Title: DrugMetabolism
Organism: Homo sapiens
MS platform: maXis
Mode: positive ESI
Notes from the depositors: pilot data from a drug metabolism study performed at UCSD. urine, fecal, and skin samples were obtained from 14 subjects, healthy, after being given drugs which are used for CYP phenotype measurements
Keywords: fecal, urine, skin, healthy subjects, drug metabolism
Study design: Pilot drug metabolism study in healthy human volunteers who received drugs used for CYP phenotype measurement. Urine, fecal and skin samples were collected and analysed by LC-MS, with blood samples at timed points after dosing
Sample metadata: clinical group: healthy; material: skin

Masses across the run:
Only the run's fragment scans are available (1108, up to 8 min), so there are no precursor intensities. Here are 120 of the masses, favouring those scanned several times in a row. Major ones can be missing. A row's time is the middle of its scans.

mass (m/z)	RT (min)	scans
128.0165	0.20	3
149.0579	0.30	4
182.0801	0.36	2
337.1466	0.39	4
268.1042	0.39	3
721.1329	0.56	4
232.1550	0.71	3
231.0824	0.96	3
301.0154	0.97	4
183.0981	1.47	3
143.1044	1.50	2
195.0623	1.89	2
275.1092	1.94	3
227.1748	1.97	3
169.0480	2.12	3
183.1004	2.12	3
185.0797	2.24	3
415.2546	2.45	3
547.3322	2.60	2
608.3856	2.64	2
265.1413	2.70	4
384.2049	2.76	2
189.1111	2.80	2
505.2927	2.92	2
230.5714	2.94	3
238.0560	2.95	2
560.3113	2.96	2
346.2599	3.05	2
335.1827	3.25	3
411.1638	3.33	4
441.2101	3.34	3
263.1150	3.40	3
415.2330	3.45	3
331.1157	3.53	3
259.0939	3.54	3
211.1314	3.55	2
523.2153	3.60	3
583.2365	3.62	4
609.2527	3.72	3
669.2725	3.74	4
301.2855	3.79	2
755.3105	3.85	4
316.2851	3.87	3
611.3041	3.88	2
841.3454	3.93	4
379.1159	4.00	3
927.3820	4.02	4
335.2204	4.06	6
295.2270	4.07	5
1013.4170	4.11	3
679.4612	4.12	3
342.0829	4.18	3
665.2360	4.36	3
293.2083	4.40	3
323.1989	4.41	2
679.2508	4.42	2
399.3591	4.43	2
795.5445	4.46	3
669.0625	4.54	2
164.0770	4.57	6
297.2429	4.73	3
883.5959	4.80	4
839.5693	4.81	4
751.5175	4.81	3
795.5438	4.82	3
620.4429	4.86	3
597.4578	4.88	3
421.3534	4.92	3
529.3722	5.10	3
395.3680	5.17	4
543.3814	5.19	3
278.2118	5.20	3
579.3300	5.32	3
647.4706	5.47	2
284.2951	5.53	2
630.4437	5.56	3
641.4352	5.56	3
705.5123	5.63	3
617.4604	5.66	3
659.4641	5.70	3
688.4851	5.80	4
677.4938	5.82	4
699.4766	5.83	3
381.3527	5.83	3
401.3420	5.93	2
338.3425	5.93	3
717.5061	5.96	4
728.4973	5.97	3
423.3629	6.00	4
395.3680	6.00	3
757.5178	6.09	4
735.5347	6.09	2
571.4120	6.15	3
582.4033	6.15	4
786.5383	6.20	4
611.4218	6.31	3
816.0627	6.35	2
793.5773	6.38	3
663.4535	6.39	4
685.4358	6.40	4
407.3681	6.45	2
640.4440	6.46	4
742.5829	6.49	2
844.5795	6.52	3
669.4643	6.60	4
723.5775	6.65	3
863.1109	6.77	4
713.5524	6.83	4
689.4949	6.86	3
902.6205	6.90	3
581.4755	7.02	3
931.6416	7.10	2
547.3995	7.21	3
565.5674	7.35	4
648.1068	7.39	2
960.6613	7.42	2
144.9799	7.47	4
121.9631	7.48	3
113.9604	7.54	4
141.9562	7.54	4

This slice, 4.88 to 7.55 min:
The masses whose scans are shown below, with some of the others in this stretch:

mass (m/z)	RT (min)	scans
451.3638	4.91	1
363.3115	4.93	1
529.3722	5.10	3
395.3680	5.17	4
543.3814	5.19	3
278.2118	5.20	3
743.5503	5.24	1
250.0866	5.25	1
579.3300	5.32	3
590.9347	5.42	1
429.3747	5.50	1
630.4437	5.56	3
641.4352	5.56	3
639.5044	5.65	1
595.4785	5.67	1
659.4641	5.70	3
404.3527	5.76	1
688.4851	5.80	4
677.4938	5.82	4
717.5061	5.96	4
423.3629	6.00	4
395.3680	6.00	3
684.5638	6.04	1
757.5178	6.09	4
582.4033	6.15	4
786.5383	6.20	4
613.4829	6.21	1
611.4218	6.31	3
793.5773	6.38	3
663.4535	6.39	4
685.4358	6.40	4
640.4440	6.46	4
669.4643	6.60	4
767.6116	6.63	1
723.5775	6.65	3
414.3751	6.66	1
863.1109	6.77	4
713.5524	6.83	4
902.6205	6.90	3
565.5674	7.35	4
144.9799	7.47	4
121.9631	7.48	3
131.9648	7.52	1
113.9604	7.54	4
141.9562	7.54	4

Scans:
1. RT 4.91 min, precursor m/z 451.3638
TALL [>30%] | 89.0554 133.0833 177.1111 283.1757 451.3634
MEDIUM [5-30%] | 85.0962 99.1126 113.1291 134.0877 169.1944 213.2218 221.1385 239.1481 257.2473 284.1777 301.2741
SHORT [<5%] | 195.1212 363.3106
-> Likely formula C24H50O7 ([M+H]+, ion C24H51O7+).

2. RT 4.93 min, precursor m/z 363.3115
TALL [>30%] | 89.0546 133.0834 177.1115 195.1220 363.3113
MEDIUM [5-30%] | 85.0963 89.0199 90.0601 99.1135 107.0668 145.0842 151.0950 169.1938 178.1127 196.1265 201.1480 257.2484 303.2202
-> Ion formula probably C20H43O5+. This scan alone may not settle the call.

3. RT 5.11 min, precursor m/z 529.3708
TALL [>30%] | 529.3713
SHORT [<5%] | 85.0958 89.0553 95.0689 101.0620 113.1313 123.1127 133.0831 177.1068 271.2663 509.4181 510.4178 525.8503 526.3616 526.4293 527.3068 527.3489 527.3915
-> By mass alone: 113.1313 C8H17+. No formula scored well. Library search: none.

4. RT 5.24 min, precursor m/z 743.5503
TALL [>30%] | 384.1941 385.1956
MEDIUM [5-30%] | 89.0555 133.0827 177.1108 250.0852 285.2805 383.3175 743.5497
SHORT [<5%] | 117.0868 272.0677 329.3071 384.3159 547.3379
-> Likely formula C38H78O13 ([M+H]+, ion C38H79O13+).

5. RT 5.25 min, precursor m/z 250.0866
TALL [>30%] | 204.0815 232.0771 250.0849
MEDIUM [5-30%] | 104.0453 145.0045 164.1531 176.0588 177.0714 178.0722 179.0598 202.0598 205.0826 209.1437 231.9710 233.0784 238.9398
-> Likely formula C16H11NO2 ([M+H]+, ion C16H12NO2+). This scan alone may not settle the call.
Possible structures for C16H11NO2 [M+H]+ (probability): 0.06 2-Cyano-3,3-diphenylacrylic acid, N#CC(C(=O)O)=C(c1ccccc1)c1ccccc1; 0.03 6-hydroxy-11H-indeno[1,2-c]isoquinolin-5-one, O=c1c2ccccc2c2c(n1O)-c1ccccc1C2; 0.03 1-nitroso-3-phenylnaphthalen-2-ol, O=Nc1c(O)c(-c2ccccc2)cc2ccccc12; 0.88 none of these
Peak assignments: 250.0849 C16H12NO2+ precursor; 232.0771 C16H10NO+; 204.0815 C15H10N+

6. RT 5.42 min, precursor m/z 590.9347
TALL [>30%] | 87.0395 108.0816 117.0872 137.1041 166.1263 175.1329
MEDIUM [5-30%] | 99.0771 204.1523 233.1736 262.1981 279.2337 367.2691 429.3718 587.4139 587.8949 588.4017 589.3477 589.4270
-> By mass alone: 108.0816 C7H10N+. No formula scored well. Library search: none.

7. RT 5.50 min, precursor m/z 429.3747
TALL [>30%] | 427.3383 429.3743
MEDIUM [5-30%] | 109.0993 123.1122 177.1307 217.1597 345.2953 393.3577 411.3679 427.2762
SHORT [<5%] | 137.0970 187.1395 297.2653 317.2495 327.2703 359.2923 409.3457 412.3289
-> The ion is C29H49O2+. This scan alone may not settle the call.

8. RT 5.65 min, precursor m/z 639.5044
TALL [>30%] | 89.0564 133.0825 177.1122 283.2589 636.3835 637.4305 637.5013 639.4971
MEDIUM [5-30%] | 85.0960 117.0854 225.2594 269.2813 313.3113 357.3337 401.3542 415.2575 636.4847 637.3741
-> Ion formula probably C34H71O10+.

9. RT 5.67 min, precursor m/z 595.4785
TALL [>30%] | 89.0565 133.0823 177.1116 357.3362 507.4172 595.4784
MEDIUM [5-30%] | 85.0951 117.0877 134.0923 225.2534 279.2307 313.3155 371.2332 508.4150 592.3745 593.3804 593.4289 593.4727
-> Ion formula probably C32H67O9+. This scan alone may not settle the call. Some main peaks are unassigned, so the spectrum may be mixed.

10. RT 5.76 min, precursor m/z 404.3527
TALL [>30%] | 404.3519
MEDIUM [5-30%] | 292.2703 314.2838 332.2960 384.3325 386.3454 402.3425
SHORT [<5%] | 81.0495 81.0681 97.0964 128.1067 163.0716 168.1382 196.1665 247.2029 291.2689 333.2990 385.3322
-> Ion formula probably C26H46NO2+.
Possible structures for C26H45NO2 [M+H]+ (probability): 0.12 CC(CCC(=O)N(C)C)C1CCC2C3CCC4CC(O)CCC4(C)C3CCC12C; 0.08 CC(O)(C1CCCCN1)C1CCC2C3CCC4CC(O)CCC4(C)C3CCC21C; 0.07 CNC(=O)CCC(C)C1CCC2C3CCC4CC(C)CCC4(C)C3CC(O)C12C; 0.73 none of these
Peak assignments: 404.3519 C26H46NO2+ precursor; 332.2960 C22H38NO+; 314.2838 C22H36N+; 291.2689 C20H35O+; 247.2029 C17H27O+; 168.1382 C10H18NO+; 128.1067 C7H14NO+; 81.0681 C6H9+

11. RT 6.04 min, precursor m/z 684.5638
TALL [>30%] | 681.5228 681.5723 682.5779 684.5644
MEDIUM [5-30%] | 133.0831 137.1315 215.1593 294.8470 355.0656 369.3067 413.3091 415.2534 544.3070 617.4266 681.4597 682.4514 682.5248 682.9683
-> Ion formula probably C36H78NO10+. Another ion of the same compound would help confirm this. Some main peaks are unassigned, so the spectrum may be mixed.

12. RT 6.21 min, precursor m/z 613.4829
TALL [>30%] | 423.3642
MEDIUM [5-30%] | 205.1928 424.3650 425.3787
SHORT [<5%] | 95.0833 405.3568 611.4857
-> Ion formula probably C39H65O5+.
Peak assignments: 425.3787 C30H49O+; 423.3642 C30H47O+; 405.3568 C23H49O5+; 205.1928 C15H25+

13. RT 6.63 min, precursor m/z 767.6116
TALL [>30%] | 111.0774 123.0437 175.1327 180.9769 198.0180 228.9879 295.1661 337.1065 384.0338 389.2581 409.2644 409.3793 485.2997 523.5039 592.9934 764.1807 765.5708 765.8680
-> Ion formula probably C44H83N2O8+. Another ion of the same compound would help confirm this.

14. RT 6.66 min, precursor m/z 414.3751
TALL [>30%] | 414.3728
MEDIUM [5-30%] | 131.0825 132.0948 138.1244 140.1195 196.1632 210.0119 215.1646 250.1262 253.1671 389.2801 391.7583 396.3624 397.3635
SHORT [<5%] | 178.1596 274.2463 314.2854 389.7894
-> Ion formula probably C28H48NO+. This scan alone may not settle the call.

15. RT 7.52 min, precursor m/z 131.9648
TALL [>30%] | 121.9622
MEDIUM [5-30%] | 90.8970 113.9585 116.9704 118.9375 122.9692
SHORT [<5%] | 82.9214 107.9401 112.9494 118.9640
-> Reads as inorganic or metal-containing ion.

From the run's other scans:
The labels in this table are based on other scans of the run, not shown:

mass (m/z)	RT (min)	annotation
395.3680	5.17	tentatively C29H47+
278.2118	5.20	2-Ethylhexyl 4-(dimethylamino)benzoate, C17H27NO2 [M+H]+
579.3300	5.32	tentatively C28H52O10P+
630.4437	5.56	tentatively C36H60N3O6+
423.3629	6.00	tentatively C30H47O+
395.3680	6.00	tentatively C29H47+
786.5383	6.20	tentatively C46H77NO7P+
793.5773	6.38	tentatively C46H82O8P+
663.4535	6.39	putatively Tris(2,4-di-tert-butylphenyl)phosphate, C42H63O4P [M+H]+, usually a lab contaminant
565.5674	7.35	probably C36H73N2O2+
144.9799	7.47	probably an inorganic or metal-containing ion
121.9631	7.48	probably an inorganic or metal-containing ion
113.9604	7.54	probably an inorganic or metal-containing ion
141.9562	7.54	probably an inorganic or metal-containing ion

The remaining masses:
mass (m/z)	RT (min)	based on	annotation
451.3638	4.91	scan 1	probably C24H50O7 [M+H]+
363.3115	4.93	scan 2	tentatively C20H43O5+
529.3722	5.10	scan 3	not assigned
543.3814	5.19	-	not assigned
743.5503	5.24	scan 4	probably C38H78O13 [M+H]+, in a PEG-type series, so probably a contaminant
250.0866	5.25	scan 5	probably C16H11NO2 [M+H]+
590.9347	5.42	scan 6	not assigned
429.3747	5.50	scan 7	probably C29H49O2+
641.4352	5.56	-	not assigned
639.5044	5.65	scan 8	tentatively C34H71O10+
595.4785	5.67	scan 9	tentatively C32H67O9+ (the spectrum may be mixed)
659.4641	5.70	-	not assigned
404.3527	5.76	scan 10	tentatively C26H46NO2+
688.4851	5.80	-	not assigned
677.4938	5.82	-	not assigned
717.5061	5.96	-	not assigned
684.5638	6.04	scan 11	tentatively C36H78NO10+ (the spectrum may be mixed)
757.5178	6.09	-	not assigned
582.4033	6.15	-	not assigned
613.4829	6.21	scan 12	tentatively C39H65O5+
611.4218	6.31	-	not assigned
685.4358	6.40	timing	probably [M+Na]+ of the molecule that gives 663.4535 (putatively Tris(2,4-di-tert-butylphenyl)phosphate), usually a lab contaminant
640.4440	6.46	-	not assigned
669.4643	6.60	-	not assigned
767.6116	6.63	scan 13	tentatively C44H83N2O8+
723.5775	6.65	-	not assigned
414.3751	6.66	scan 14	tentatively C28H48NO+
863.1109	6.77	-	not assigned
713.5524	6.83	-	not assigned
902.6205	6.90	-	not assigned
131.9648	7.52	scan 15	probably an inorganic or metal-containing ion

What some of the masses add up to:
- At 6.39 min, 2 masses probably come from one molecule, putatively Tris(2,4-di-tert-butylphenyl)phosphate (C42H63O4P), usually a lab contaminant: 663.4535 [M+H]+ and 685.4358 [M+Na]+.